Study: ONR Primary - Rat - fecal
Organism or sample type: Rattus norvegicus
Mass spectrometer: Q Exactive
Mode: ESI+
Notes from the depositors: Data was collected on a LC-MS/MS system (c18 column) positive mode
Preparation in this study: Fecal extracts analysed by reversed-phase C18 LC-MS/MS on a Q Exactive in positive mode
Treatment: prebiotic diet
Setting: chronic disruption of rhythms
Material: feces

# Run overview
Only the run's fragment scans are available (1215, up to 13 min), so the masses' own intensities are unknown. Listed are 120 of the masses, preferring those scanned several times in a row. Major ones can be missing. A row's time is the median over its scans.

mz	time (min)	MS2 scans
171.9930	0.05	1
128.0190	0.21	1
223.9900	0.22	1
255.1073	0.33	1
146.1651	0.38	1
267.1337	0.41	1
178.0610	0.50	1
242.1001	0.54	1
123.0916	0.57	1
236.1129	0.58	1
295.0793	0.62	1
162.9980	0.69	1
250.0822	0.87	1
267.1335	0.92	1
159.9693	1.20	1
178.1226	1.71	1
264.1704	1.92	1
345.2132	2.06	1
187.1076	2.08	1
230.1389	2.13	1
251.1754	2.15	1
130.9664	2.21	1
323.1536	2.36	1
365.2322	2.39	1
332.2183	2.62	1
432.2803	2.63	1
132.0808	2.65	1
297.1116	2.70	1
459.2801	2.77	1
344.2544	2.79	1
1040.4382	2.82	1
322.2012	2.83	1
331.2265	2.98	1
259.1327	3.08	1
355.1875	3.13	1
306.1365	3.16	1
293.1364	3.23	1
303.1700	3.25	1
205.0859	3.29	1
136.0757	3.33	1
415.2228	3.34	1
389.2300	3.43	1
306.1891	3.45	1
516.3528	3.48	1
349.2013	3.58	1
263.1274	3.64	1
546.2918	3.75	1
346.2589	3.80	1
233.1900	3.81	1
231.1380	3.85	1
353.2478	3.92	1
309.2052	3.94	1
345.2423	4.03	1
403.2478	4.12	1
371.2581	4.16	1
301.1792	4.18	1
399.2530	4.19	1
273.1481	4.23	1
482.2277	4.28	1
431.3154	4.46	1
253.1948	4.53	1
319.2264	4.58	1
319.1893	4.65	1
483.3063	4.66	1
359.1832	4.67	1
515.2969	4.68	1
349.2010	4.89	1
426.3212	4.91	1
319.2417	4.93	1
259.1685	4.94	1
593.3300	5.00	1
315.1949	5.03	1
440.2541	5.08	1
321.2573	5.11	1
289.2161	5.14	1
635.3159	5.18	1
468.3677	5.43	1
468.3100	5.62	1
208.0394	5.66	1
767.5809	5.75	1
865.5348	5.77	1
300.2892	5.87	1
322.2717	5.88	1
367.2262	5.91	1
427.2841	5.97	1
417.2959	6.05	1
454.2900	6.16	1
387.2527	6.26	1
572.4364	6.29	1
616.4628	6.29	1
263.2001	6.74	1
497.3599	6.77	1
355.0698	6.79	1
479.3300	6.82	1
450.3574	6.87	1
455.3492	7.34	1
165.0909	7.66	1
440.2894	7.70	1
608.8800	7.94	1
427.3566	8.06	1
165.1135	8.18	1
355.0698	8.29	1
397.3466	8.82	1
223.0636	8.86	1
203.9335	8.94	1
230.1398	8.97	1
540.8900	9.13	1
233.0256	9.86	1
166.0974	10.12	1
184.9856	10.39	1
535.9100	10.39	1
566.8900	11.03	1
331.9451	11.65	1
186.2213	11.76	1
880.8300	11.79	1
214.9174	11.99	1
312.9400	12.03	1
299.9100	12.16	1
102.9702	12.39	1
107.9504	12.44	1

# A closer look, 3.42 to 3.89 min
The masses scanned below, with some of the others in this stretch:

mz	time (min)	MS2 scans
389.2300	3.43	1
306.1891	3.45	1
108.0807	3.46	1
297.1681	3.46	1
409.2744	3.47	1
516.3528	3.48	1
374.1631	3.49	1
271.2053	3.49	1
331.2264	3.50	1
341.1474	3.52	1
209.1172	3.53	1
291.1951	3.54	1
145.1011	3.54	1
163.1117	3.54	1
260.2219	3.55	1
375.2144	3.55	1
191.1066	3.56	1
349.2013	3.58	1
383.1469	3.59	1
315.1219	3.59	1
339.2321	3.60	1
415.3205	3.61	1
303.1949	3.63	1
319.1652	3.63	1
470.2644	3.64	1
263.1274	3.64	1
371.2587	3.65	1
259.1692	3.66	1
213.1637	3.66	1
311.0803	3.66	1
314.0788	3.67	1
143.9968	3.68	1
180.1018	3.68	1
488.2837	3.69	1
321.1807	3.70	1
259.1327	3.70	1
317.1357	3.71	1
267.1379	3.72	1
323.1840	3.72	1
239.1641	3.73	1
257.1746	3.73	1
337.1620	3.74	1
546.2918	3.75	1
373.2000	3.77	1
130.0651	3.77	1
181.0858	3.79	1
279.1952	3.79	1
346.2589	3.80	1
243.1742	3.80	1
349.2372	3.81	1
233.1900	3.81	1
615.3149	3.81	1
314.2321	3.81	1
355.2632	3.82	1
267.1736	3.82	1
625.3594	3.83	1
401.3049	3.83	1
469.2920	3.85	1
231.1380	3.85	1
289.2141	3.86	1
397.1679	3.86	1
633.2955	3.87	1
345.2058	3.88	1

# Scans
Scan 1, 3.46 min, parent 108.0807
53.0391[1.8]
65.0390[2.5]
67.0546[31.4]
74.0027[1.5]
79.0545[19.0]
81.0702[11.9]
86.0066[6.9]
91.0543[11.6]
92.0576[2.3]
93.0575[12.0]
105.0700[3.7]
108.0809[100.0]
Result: The ion is C7H10N+.
Fragment ions:
108.0809 = C7H10N+ (precursor)
93.0575 = C6H7N+•
91.0543 = C7H7+
81.0702 = C6H9+
79.0545 = C6H7+
67.0546 = C5H7+
65.0390 = C5H5+
53.0391 = C4H5+

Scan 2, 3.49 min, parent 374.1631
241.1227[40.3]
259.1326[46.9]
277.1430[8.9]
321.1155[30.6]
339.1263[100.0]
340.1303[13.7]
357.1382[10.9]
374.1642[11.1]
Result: Likely formula C17H24O6S ([M+NH4]+, ion C17H28NO6S+).
Fragment ions:
374.1642 = C17H28NO6S+ (precursor)
357.1382 = C17H25O6S+
339.1263 = C17H23O5S+
321.1155 = C17H21O4S+
277.1430 = C16H21O4+
259.1326 = C16H19O3+
241.1227 = C16H17O2+

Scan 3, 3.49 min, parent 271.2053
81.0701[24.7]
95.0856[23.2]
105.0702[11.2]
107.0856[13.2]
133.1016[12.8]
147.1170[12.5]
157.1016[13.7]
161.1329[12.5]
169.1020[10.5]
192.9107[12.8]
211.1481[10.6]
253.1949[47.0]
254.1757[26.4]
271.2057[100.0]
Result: The ion is C19H27O+.
Fragment ions:
271.2057 = C19H27O+ (precursor)
253.1949 = C19H25+
211.1481 = C16H19+
169.1020 = C13H13+
161.1329 = C12H17+
157.1016 = C12H13+
147.1170 = C11H15+
133.1016 = C10H13+
107.0856 = C8H11+
105.0702 = C8H9+
95.0856 = C7H11+
81.0701 = C6H9+

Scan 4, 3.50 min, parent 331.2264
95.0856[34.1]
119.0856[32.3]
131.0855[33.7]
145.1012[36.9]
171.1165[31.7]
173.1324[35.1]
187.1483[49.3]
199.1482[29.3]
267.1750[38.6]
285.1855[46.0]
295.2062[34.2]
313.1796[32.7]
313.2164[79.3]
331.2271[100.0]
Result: The ion is C21H31O3+.
Fragment ions:
331.2271 = C21H31O3+ (precursor)
313.2164 = C21H29O2+
295.2062 = C21H27O+
285.1855 = C19H25O2+
267.1750 = C19H23O+
199.1482 = C15H19+
187.1483 = C14H19+
173.1324 = C13H17+
171.1165 = C13H15+
145.1012 = C11H13+
131.0855 = C10H11+
119.0856 = C9H11+
95.0856 = C7H11+

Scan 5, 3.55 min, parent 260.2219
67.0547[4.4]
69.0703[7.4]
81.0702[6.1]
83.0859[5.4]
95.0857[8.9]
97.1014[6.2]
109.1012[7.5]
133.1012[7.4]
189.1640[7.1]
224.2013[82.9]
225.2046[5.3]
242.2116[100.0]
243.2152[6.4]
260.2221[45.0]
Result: Likely formula C14H29NO3 ([M+H]+, ion C14H30NO3+). Class: Fatty Acyls.
Fragment ions:
260.2221 = C14H30NO3+ (precursor)
242.2116 = C14H28NO2+
224.2013 = C14H26NO+
189.1640 = C14H21+
133.1012 = C10H13+
109.1012 = C8H13+
97.1014 = C7H13+
95.0857 = C7H11+
83.0859 = C6H11+
81.0702 = C6H9+
69.0703 = C5H9+
67.0547 = C5H7+

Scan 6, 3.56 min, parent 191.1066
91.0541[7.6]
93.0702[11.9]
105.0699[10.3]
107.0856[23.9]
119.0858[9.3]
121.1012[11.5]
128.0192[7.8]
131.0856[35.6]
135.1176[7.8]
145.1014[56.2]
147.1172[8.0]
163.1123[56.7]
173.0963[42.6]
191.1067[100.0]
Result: The ion is C12H15O2+.
Fragment ions:
191.1067 = C12H15O2+ (precursor)
173.0963 = C12H13O+
163.1123 = C11H15O+
147.1172 = C11H15+
145.1014 = C11H13+
135.1176 = C10H15+
131.0856 = C10H11+
121.1012 = C9H13+
119.0858 = C9H11+
107.0856 = C8H11+
105.0699 = C8H9+
93.0702 = C7H9+
91.0541 = C7H7+

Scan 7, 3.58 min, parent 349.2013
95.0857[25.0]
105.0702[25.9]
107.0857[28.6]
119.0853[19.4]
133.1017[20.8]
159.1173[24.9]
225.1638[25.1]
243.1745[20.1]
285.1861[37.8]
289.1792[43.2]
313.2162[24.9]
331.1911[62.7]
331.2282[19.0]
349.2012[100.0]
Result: The ion is C20H29O5+.
Fragment ions:
349.2012 = C20H29O5+ (precursor)
331.1911 = C20H27O4+
289.1792 = C18H25O3+
285.1861 = C19H25O2+
243.1745 = C17H23O+
225.1638 = C17H21+
159.1173 = C12H15+
133.1017 = C10H13+
119.0853 = C9H11+
107.0857 = C8H11+
105.0702 = C8H9+
95.0857 = C7H11+

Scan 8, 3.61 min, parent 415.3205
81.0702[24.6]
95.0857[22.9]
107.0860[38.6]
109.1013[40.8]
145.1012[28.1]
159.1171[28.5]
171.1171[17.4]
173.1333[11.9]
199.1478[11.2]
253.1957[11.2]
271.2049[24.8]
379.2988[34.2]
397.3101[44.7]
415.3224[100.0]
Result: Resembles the [M+H-2H2O]+ spectrum of 2alpha,3beta,12alpha,21,24(R),25-Hexahydroxylanost-8-ene (CC(C)(O)C(O)CCC(CO)C1CCC2(C)C3=C(CC(O)C12C)C1(C)CC(O)C(O)C(C)(C)C1CC3, m/z 473.3625); the precursor differs by -C3H6O. That gives C27H43O3+. The scaffold is a hypothesis.
Fragment ions:
415.3224 = C27H43O3+ (precursor)
397.3101 = C27H41O2+
379.2988 = C27H39O+
271.2049 = C19H27O+
199.1478 = C15H19+
173.1333 = C13H17+
171.1171 = C13H15+
159.1171 = C12H15+
145.1012 = C11H13+
109.1013 = C8H13+
107.0860 = C8H11+
95.0857 = C7H11+
81.0702 = C6H9+

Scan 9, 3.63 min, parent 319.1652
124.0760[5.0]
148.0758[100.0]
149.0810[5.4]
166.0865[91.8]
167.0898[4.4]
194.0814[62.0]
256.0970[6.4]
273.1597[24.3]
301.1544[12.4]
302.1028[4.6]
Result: Likely formula C17H22N2O4 ([M+H]+, ion C17H23N2O4+).
Fragment ions:
301.1544 = C17H21N2O3+
273.1597 = C16H21N2O2+
256.0970 = C15H14NO3+
194.0814 = C10H12NO3+
166.0865 = C9H12NO2+
148.0758 = C9H10NO+
124.0760 = C7H10NO+

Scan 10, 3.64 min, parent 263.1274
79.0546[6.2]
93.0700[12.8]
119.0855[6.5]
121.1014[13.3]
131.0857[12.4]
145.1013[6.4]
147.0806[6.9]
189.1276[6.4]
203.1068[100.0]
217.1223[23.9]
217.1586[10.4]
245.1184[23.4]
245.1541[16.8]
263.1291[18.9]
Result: The ion is C15H19O4+.
Fragment ions:
263.1291 = C15H19O4+ (precursor)
245.1184 = C15H17O3+
217.1223 = C14H17O2+
203.1068 = C13H15O2+
189.1276 = C13H17O+
147.0806 = C10H11O+
145.1013 = C11H13+
131.0857 = C10H11+
121.1014 = C9H13+
119.0855 = C9H11+
93.0700 = C7H9+
79.0546 = C6H7+

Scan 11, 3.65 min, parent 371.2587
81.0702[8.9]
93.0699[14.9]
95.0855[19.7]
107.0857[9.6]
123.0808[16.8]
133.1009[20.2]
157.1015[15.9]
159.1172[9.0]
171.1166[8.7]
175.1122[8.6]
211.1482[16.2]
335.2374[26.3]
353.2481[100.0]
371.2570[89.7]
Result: Likely formula C24H38O5 ([M+H-2H2O]+, ion C24H35O3+). Class: Steroids and steroid derivatives.
Ranked candidates for C24H38O5 [M+H-2H2O]+:
CC(CCC(=O)O)C1CCC2C3C(=CC(O)C12C)C1(C)CCC(O)CC1CC3O: 12%
CC(CCC(=O)O)C1CCC2C3C(=O)C(O)C4CC(O)CCC4(C)C3CCC12C: 10%
CC(CCC(=O)O)C1CCC2C3C(O)C=C4CC(O)CCC4(C)C3C(O)CC12C: 3%
none of these: 75%
Fragment ions:
371.2570 = C24H35O3+ (precursor)
353.2481 = C24H33O2+
335.2374 = C24H31O+
211.1482 = C16H19+
175.1122 = C12H15O+
171.1166 = C13H15+
159.1172 = C12H15+
157.1015 = C12H13+
133.1009 = C10H13+
123.0808 = C8H11O+
107.0857 = C8H11+
95.0855 = C7H11+
93.0699 = C7H9+
81.0702 = C6H9+

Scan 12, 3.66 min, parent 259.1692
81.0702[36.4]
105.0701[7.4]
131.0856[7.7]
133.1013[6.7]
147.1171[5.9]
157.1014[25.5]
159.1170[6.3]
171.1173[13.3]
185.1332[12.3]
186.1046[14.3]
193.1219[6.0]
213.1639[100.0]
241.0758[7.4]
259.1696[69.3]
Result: The ion is C17H23O2+.
Fragment ions:
259.1696 = C17H23O2+ (precursor)
213.1639 = C16H21+
193.1219 = C12H17O2+
186.1046 = C13H14O+•
185.1332 = C14H17+
171.1173 = C13H15+
159.1170 = C12H15+
157.1014 = C12H13+
147.1171 = C11H15+
133.1013 = C10H13+
131.0856 = C10H11+
105.0701 = C8H9+
81.0702 = C6H9+

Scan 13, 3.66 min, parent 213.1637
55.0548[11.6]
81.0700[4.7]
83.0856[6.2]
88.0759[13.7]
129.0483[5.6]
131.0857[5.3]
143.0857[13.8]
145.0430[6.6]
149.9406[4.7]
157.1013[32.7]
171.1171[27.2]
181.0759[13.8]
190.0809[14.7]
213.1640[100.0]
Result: The ion is C16H21+.
Ranked candidates for C16H22O [M+H-H2O]+:
1,1,4a-trimethyl-3,4,9,9a-tetrahydro-2H-fluoren-9-ol, CC1(C)CCCC2(C)c3ccccc3C(O)C12: 20%
1,4a-dimethyl-2,3,4,9,10,10a-hexahydrophenanthren-1-ol, CC1(O)CCCC2(C)c3ccccc3CCC12: 10%
none of these: 70%
Fragment ions:
213.1640 = C16H21+ (precursor)
171.1171 = C13H15+
157.1013 = C12H13+
143.0857 = C11H11+
131.0857 = C10H11+
83.0856 = C6H11+
81.0700 = C6H9+
55.0548 = C4H7+

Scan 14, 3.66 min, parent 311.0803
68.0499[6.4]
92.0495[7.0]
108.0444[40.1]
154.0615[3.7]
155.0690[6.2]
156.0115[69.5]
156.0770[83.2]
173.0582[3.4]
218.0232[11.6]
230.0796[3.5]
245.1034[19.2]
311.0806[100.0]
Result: [M+H]+, C12H14N4O4S, COc1cc(NS(=O)(=O)c2ccc(N)cc2)nc(OC)n1, Sulfadimethoxine [level 2] Could also be Sulfadoxine (COc1ncnc(NS(=O)(=O)c2ccc(N)cc2)c1OC).
Fragment ions:
311.0806 = C12H15N4O4S+ (precursor)
245.1034 = C12H13N4O2+
218.0232 = C6H8N3O4S+
156.0770 = C6H10N3O2+
156.0115 = C6H6NO2S+
154.0615 = C6H8N3O2+
108.0444 = C6H6NO+
92.0495 = C6H6N+

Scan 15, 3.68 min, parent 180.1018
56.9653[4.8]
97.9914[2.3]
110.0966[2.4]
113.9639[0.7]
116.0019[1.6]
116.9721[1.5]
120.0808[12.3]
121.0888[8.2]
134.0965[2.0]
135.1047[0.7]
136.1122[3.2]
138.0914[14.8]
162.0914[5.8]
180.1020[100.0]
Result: The ion is C10H14NO2+.
Fragment ions:
180.1020 = C10H14NO2+ (precursor)
162.0914 = C10H12NO+
138.0914 = C8H12NO+
136.1122 = C9H14N+
134.0965 = C9H12N+
121.0888 = C8H11N+•
120.0808 = C8H10N+
110.0966 = C7H12N+

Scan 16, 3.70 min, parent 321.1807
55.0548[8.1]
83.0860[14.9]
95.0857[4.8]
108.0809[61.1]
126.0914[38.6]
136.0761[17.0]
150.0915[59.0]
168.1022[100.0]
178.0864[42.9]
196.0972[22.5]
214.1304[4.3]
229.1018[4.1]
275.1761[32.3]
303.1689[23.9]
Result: Likely formula C17H24N2O4 ([M+H]+, ion C17H25N2O4+).
Fragment ions:
275.1761 = C16H23N2O2+
196.0972 = C10H14NO3+
178.0864 = C10H12NO2+
168.1022 = C9H14NO2+
150.0915 = C9H12NO+
136.0761 = C8H10NO+
126.0914 = C7H12NO+
108.0809 = C7H10N+
95.0857 = C7H11+
83.0860 = C6H11+
55.0548 = C4H7+

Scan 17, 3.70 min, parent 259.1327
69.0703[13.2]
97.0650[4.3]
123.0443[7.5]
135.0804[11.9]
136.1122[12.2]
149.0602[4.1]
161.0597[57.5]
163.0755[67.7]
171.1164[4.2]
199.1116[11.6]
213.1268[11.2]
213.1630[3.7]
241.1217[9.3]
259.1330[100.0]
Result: The ion is C16H19O3+.
Fragment ions:
259.1330 = C16H19O3+ (precursor)
241.1217 = C16H17O2+
213.1268 = C15H17O+
199.1116 = C14H15O+
171.1164 = C13H15+
163.0755 = C10H11O2+
161.0597 = C10H9O2+
149.0602 = C9H9O2+
135.0804 = C9H11O+
123.0443 = C7H7O2+
97.0650 = C6H9O+
69.0703 = C5H9+

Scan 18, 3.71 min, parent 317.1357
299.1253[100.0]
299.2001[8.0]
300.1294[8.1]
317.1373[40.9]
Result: Likely formula C16H22O5 ([M+Na]+, ion C16H22NaO5+).
Fragment ions:
317.1373 = C16H22NaO5+ (precursor)
299.1253 = C16H20NaO4+

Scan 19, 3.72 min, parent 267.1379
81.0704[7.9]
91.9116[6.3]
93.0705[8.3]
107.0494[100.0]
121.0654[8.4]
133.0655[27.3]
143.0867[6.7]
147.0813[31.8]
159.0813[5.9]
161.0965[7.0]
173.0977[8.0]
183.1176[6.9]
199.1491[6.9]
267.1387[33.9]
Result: The ion is C18H19O2+.
Fragment ions:
267.1387 = C18H19O2+ (precursor)
183.1176 = C14H15+
161.0965 = C11H13O+
159.0813 = C11H11O+
147.0813 = C10H11O+
133.0655 = C9H9O+
121.0654 = C8H9O+
107.0494 = C7H7O+
93.0705 = C7H9+
81.0704 = C6H9+

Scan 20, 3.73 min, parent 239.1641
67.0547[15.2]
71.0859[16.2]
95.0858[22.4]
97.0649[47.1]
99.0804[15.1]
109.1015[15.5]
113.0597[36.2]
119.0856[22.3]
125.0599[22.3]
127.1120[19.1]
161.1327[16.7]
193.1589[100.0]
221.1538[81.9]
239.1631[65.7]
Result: The ion is C14H23O3+.
Fragment ions:
239.1631 = C14H23O3+ (precursor)
221.1538 = C14H21O2+
193.1589 = C13H21O+
161.1327 = C12H17+
127.1120 = C8H15O+
125.0599 = C7H9O2+
119.0856 = C9H11+
113.0597 = C6H9O2+
109.1015 = C8H13+
99.0804 = C6H11O+
97.0649 = C6H9O+
95.0858 = C7H11+
71.0859 = C5H11+
67.0547 = C5H7+

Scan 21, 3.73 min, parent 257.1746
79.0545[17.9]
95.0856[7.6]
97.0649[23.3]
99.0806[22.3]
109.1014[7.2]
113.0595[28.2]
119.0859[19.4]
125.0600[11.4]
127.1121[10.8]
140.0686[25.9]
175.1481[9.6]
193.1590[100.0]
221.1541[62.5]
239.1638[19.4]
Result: The ion is C14H25O4+.
Fragment ions:
239.1638 = C14H23O3+
221.1541 = C14H21O2+
193.1590 = C13H21O+
175.1481 = C13H19+
127.1121 = C8H15O+
125.0600 = C7H9O2+
119.0859 = C9H11+
113.0595 = C6H9O2+
109.1014 = C8H13+
99.0806 = C6H11O+
97.0649 = C6H9O+
95.0856 = C7H11+
79.0545 = C6H7+

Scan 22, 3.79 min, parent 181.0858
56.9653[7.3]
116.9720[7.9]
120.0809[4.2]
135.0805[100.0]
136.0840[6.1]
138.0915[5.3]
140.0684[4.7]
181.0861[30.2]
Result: Likely formula C10H12O3 ([M+H]+, ion C10H13O3+).
Fragment ions:
181.0861 = C10H13O3+ (precursor)
135.0805 = C9H11O+

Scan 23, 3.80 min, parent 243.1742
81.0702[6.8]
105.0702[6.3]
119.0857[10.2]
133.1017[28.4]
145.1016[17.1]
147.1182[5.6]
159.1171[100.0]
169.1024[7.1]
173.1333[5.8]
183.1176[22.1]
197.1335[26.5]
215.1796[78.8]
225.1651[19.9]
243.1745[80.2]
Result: The ion is C17H23O+.
Fragment ions:
243.1745 = C17H23O+ (precursor)
225.1651 = C17H21+
215.1796 = C16H23+
197.1335 = C15H17+
183.1176 = C14H15+
173.1333 = C13H17+
159.1171 = C12H15+
145.1016 = C11H13+
133.1017 = C10H13+
119.0857 = C9H11+
105.0702 = C8H9+
81.0702 = C6H9+

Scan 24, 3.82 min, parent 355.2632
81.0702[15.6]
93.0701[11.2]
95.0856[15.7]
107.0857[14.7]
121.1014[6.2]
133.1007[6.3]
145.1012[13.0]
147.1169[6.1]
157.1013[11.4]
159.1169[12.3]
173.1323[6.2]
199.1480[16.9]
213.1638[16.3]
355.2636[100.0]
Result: The ion is C24H35O2+. Class: Steroids and steroid derivatives.
Fragment ions:
355.2636 = C24H35O2+ (precursor)
213.1638 = C16H21+
199.1480 = C15H19+
173.1323 = C13H17+
159.1169 = C12H15+
157.1013 = C12H13+
147.1169 = C11H15+
145.1012 = C11H13+
133.1007 = C10H13+
121.1014 = C9H13+
107.0857 = C8H11+
95.0856 = C7H11+
93.0701 = C7H9+
81.0702 = C6H9+

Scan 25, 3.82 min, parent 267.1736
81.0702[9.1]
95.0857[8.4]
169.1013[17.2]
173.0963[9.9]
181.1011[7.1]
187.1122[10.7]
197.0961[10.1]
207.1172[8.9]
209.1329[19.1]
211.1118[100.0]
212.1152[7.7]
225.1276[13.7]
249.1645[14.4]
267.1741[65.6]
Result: The ion is C19H23O+.
Fragment ions:
267.1741 = C19H23O+ (precursor)
249.1645 = C19H21+
225.1276 = C16H17O+
211.1118 = C15H15O+
209.1329 = C16H17+
207.1172 = C16H15+
197.0961 = C14H13O+
187.1122 = C13H15O+
181.1011 = C14H13+
173.0963 = C12H13O+
169.1013 = C13H13+
95.0857 = C7H11+
81.0702 = C6H9+

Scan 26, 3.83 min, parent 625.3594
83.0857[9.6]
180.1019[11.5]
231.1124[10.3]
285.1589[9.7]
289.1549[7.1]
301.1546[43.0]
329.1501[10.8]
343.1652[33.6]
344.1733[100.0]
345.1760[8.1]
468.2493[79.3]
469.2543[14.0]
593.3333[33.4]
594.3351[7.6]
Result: Likely formula C34H48N4O7 ([M+H]+, ion C34H49N4O7+). Class: Tetrapyrroles and derivatives.
Fragment ions:
593.3333 = C33H45N4O6+
468.2493 = C26H34N3O5+
344.1733 = C19H24N2O4+•
343.1652 = C19H23N2O4+
329.1501 = C18H21N2O4+
301.1546 = C17H21N2O3+
289.1549 = C16H21N2O3+
285.1589 = C17H21N2O2+
231.1124 = C13H15N2O2+
180.1019 = C10H14NO2+
83.0857 = C6H11+

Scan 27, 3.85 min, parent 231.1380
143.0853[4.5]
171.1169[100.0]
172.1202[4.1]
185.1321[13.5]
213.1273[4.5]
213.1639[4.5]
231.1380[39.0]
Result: The ion is C15H19O2+.
Fragment ions:
231.1380 = C15H19O2+ (precursor)
213.1273 = C15H17O+
185.1321 = C14H17+
171.1169 = C13H15+
143.0853 = C11H11+

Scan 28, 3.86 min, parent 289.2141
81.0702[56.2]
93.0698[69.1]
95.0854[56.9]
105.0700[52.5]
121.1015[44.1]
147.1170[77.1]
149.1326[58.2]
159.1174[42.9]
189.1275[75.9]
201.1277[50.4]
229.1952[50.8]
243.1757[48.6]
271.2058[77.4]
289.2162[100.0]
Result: The ion is C19H29O2+.
Fragment ions:
289.2162 = C19H29O2+ (precursor)
271.2058 = C19H27O+
243.1757 = C17H23O+
229.1952 = C17H25+
201.1277 = C14H17O+
189.1275 = C13H17O+
159.1174 = C12H15+
149.1326 = C11H17+
147.1170 = C11H15+
121.1015 = C9H13+
105.0700 = C8H9+
95.0854 = C7H11+
93.0698 = C7H9+
81.0702 = C6H9+

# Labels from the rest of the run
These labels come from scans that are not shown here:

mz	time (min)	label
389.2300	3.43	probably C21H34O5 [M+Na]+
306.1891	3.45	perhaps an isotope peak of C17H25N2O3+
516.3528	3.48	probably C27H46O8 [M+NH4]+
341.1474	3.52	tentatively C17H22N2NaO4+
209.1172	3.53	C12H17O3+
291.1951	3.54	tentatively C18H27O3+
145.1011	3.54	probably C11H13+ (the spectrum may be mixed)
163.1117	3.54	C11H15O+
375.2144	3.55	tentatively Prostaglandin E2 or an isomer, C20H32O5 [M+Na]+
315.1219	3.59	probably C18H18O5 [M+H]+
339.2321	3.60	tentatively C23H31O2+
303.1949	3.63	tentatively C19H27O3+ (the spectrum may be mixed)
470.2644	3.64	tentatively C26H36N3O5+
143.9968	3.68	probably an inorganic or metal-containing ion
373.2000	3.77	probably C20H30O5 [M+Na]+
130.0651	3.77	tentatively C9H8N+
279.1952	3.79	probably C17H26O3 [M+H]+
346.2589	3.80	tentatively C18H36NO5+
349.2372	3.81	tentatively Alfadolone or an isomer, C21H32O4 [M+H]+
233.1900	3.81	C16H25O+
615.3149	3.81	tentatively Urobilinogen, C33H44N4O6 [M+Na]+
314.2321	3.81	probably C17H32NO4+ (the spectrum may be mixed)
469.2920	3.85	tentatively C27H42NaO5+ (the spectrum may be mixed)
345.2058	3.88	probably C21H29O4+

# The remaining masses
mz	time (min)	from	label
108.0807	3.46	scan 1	C7H10N+
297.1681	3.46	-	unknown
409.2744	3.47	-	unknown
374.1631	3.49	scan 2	probably C17H24O6S [M+NH4]+
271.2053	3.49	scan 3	C19H27O+
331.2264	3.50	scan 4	C21H31O3+
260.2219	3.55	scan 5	probably C14H29NO3 [M+H]+
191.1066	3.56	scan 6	C12H15O2+
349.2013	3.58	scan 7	C20H29O5+
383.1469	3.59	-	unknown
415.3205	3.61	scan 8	C27H43O3+
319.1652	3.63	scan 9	probably C17H22N2O4 [M+H]+
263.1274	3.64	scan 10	C15H19O4+
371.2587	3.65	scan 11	probably C24H38O5 [M+H-2H2O]+
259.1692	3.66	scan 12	C17H23O2+
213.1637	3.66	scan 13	C16H21+
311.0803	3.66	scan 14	putatively Sulfadimethoxine or an isomer, C12H14N4O4S [M+H]+, often an added standard
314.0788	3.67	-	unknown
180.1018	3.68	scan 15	C10H14NO2+
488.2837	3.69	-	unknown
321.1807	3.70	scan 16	probably C17H24N2O4 [M+H]+
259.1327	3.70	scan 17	C16H19O3+
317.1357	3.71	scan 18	probably C16H22O5 [M+Na]+
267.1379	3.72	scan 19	C18H19O2+
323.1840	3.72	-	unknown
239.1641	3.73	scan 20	C14H23O3+
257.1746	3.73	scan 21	C14H25O4+
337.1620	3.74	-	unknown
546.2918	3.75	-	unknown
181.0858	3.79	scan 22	probably C10H12O3 [M+H]+
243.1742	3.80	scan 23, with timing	probably [M+H-2H2O]+ of the molecule that gives 279.1952 (C17H26O3)
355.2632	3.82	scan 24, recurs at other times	C24H35O2+ (perhaps background, or a peak's tail)
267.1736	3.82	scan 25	C19H23O+
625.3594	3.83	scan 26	probably C34H48N4O7 [M+H]+
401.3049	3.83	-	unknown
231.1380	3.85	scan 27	C15H19O2+
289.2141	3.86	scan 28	C19H29O2+
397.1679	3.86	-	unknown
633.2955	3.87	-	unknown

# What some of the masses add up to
- At 3.79 min, 2 masses probably come from one molecule, C17H26O3: 279.1952 [M+H]+ and 243.1742 [M+H-2H2O]+.